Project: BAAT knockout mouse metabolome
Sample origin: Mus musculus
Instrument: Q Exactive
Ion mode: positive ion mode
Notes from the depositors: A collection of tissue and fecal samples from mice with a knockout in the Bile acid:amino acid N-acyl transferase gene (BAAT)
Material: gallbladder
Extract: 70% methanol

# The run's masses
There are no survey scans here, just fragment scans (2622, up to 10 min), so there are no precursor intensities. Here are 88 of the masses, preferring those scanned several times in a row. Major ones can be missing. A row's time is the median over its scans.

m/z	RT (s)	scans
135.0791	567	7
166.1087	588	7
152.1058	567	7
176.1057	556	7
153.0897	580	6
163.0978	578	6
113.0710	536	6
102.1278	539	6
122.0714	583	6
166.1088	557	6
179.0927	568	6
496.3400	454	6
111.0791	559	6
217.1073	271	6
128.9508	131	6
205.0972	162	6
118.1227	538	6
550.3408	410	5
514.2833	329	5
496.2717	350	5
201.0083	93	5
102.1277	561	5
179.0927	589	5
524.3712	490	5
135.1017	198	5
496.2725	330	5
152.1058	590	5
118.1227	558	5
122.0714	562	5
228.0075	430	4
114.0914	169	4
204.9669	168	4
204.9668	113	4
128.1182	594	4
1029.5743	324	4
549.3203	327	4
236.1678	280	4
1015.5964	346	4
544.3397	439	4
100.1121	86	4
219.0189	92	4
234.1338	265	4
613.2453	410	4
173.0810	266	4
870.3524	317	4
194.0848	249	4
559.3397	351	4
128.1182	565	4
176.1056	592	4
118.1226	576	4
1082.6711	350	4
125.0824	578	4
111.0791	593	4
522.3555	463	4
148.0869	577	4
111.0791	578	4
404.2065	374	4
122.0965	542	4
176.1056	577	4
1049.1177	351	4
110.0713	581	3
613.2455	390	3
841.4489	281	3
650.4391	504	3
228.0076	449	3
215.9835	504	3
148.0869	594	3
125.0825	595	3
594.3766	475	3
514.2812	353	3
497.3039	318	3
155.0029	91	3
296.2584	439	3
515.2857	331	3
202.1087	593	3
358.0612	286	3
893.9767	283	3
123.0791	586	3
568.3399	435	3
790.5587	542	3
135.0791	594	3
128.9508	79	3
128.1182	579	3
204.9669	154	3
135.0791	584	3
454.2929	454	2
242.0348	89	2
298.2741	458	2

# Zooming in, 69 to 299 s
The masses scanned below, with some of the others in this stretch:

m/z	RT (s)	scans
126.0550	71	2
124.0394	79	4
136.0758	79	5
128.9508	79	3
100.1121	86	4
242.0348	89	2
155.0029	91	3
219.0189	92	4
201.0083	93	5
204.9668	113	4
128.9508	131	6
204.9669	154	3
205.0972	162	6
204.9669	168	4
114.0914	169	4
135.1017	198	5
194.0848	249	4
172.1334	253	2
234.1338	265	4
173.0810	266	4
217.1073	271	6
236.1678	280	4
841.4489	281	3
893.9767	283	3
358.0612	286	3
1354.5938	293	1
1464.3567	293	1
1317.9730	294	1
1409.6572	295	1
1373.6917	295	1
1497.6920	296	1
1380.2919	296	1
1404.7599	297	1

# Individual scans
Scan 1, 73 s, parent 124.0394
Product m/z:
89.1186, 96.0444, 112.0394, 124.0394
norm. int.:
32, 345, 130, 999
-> C6H6NO2+; most likely C6H5NO2 as [M+H]+. No structure assigned. Confidence 0.98.
Structure candidates for C6H5NO2 [M+H]+, most likely first:
0.27 Isonicotinic acid, O=C(O)c1ccncc1
0.04 Picolinic acid, O=C(O)c1ccccn1
0.69 something else
Assigned peaks:
124.0394: C6H6NO2+ precursor
96.0444: C5H6NO+ (loss of CO)

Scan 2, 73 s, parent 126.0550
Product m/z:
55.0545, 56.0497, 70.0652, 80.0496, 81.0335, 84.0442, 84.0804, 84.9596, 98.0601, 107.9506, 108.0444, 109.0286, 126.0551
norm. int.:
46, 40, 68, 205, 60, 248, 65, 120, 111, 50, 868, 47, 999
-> C6H8NO2+; most likely C6H7NO2 as [M+H]+. No structure assigned. Confidence 0.94.
Structure candidates for C6H7NO2 [M+H]+, most likely first:
0.13 4-Aminocatechol, Nc1ccc(O)c(O)c1
0.03 3-aminobenzene-1,2-diol, Nc1cccc(O)c1O
0.03 4-aminobenzene-1,3-diol, Nc1ccc(O)cc1O
0.81 something else
Assigned peaks:
126.0551: C6H8NO2+ precursor
109.0286: C6H5O2+ (loss of NH3)
108.0444: C6H6NO+ (loss of H2O)
98.0601: C5H8NO+ (loss of CO)
84.0442: C4H6NO+ (loss of C2H2O)
81.0335: C5H5O+ (loss of CH3NO)
80.0496: C5H6N+ (loss of CH2O2)
70.0652: C4H8N+ (loss of C2O2)
56.0497: C3H6N+ (loss of C3H2O2)
55.0545: C4H7+ (loss of C2HNO2)

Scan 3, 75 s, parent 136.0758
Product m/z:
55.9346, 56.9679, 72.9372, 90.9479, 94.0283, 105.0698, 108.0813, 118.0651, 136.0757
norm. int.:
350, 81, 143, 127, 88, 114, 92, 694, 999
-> Ion formula C8H10NO+; adduct and structure open. Confidence 0.99.
Assigned peaks:
136.0757: C8H10NO+ precursor
118.0651: C8H8N+ (loss of H2O)
108.0813: C7H10N+ (loss of CO)
94.0283: C5H4NO+ (loss of C3H6)

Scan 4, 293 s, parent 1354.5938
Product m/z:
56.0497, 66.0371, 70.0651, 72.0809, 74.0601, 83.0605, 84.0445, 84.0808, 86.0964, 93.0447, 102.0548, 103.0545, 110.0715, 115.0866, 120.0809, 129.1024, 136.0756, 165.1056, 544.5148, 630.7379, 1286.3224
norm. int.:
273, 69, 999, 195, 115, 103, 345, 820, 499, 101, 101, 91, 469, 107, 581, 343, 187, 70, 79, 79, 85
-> Small ions: 136.0756 C8H10NO+, 129.1024 C6H13N2O+, 120.0809 C8H10N+, 115.0866 C5H11N2O+, 110.0715 C5H8N3+, 103.0545 C8H7+, 102.0548 C4H8NO2+, 93.0447 C5H5N2+, 86.0964 C5H12N+, 84.0808 C5H10N+, 84.0445 C4H6NO+, 83.0605 C4H7N2+, 74.0601 C3H8NO+, 72.0809 C4H10N+, 70.0651 C4H8N+, 56.0497 C3H6N+. No formula scored well. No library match.

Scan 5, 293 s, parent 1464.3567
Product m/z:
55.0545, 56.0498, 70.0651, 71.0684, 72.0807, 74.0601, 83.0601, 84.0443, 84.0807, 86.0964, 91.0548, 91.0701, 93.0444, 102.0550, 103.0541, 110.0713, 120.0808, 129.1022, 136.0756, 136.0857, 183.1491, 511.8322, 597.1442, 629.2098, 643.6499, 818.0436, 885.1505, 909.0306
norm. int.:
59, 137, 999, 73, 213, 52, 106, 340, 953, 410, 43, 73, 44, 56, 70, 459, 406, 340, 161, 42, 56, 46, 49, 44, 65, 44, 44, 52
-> Small ions: 136.0756 C8H10NO+, 129.1022 C6H13N2O+, 120.0808 C8H10N+, 110.0713 C5H8N3+, 103.0541 C8H7+, 102.0550 C4H8NO2+, 86.0964 C5H12N+, 84.0807 C5H10N+, 84.0443 C4H6NO+, 83.0601 C4H7N2+, 74.0601 C3H8NO+, 72.0807 C4H10N+, 70.0651 C4H8N+, 56.0498 C3H6N+, 55.0545 C4H7+. No formula scored well. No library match.

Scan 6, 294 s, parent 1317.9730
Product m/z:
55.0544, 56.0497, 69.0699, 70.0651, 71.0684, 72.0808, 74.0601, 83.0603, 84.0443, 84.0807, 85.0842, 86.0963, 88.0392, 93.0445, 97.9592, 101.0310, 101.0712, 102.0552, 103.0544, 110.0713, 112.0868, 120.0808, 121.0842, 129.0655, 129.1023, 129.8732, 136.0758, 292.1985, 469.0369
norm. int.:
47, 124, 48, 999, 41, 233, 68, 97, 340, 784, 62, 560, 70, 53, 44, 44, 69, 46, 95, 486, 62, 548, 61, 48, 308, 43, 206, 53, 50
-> Small ions: 136.0758 C8H10NO+, 129.1023 C6H13N2O+, 120.0808 C8H10N+, 112.0868 C5H10N3+, 110.0713 C5H8N3+, 103.0544 C8H7+, 101.0712 C4H9N2O+, 93.0445 C5H5N2+, 88.0392 C3H6NO2+, 86.0963 C5H12N+, 84.0807 C5H10N+, 84.0443 C4H6NO+, 83.0603 C4H7N2+, 74.0601 C3H8NO+, 72.0808 C4H10N+, 70.0651 C4H8N+, 56.0497 C3H6N+. No formula scored well. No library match.

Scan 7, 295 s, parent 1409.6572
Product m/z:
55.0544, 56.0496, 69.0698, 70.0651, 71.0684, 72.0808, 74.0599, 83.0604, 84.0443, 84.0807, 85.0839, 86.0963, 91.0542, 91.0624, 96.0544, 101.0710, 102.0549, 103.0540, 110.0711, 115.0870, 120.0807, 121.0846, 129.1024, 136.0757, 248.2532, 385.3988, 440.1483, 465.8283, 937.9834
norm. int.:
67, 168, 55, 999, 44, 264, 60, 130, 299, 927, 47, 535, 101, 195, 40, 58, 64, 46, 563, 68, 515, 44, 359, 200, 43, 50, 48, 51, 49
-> Small ions: 136.0757 C8H10NO+, 129.1024 C6H13N2O+, 120.0807 C8H10N+, 115.0870 C5H11N2O+, 110.0711 C5H8N3+, 102.0549 C4H8NO2+, 101.0710 C4H9N2O+, 91.0542 C7H7+, 86.0963 C5H12N+, 84.0807 C5H10N+, 84.0443 C4H6NO+, 83.0604 C4H7N2+, 74.0599 C3H8NO+, 72.0808 C4H10N+, 70.0651 C4H8N+, 69.0698 C5H9+, 56.0496 C3H6N+, 55.0544 C4H7+. No formula scored well. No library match.

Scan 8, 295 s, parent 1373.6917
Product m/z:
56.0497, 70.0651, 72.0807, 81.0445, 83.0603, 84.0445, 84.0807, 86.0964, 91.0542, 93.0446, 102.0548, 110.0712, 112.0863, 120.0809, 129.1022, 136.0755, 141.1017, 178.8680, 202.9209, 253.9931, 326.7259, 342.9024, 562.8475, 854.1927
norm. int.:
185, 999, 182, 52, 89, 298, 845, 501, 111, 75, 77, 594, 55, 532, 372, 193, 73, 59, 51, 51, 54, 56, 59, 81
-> Small ions: 136.0755 C8H10NO+, 129.1022 C6H13N2O+, 120.0809 C8H10N+, 110.0712 C5H8N3+, 102.0548 C4H8NO2+, 93.0446 C5H5N2+, 91.0542 C7H7+, 86.0964 C5H12N+, 84.0807 C5H10N+, 84.0445 C4H6NO+, 83.0603 C4H7N2+, 81.0445 C4H5N2+, 72.0807 C4H10N+, 70.0651 C4H8N+, 56.0497 C3H6N+. No formula scored well. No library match.

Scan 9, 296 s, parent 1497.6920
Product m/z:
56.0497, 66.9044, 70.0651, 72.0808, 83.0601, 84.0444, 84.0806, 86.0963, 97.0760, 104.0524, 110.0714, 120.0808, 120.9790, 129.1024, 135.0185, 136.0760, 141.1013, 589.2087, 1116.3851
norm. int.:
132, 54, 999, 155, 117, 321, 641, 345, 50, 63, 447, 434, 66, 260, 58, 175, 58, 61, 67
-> Small ions: 136.0760 C8H10NO+, 129.1024 C6H13N2O+, 120.0808 C8H10N+, 110.0714 C5H8N3+, 97.0760 C5H9N2+, 86.0963 C5H12N+, 84.0806 C5H10N+, 84.0444 C4H6NO+, 83.0601 C4H7N2+, 72.0808 C4H10N+, 70.0651 C4H8N+, 56.0497 C3H6N+. No formula scored well. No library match.

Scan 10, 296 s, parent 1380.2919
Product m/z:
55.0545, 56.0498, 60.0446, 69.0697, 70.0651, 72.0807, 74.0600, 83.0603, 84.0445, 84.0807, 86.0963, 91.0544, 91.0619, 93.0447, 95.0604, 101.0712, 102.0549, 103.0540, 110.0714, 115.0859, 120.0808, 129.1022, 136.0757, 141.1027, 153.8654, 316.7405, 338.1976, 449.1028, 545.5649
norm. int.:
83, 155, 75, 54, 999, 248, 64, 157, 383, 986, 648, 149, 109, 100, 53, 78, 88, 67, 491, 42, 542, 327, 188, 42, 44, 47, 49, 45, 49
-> Small ions: 136.0757 C8H10NO+, 129.1022 C6H13N2O+, 120.0808 C8H10N+, 110.0714 C5H8N3+, 103.0540 C8H7+, 102.0549 C4H8NO2+, 101.0712 C4H9N2O+, 95.0604 C5H7N2+, 93.0447 C5H5N2+, 91.0544 C7H7+, 86.0963 C5H12N+, 84.0807 C5H10N+, 84.0445 C4H6NO+, 83.0603 C4H7N2+, 74.0600 C3H8NO+, 72.0807 C4H10N+, 70.0651 C4H8N+, 69.0697 C5H9+, 60.0446 C2H6NO+, 56.0498 C3H6N+, 55.0545 C4H7+. No formula scored well. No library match.

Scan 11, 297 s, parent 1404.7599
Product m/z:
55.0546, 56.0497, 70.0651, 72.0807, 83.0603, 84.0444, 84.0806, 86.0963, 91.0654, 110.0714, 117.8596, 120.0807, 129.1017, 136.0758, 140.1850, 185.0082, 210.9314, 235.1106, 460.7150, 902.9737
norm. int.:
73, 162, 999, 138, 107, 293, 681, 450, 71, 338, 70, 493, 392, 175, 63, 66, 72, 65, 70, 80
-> Small ions: 136.0758 C8H10NO+, 120.0807 C8H10N+, 110.0714 C5H8N3+, 86.0963 C5H12N+, 84.0806 C5H10N+, 84.0444 C4H6NO+, 83.0603 C4H7N2+, 72.0807 C4H10N+, 70.0651 C4H8N+, 56.0497 C3H6N+, 55.0546 C4H7+. No formula scored well. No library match.

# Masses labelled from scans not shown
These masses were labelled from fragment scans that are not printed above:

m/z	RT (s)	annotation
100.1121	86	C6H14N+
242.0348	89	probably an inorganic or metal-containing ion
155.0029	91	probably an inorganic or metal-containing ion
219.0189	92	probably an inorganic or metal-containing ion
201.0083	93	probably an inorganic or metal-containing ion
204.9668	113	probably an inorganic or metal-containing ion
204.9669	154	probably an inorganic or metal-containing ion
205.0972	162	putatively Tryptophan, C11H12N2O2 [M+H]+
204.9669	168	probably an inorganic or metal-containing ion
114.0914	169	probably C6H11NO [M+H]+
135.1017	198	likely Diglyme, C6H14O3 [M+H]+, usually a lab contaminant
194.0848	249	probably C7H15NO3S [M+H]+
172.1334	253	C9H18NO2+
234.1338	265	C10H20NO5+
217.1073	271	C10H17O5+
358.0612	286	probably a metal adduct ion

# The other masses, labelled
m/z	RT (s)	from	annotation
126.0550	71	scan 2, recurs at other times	probably C6H7NO2 [M+H]+ (perhaps background, or a peak's tail)
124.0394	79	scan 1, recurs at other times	probably C6H5NO2 [M+H]+ (perhaps background, or a peak's tail)
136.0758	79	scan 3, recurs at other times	C8H10NO+ (perhaps background, or a peak's tail)
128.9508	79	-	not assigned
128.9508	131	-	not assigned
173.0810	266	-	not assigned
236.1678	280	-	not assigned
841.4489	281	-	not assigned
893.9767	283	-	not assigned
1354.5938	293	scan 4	not assigned
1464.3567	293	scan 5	not assigned
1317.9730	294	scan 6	not assigned
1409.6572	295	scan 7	not assigned
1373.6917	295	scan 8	not assigned
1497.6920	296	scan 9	not assigned
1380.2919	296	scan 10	not assigned
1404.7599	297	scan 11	not assigned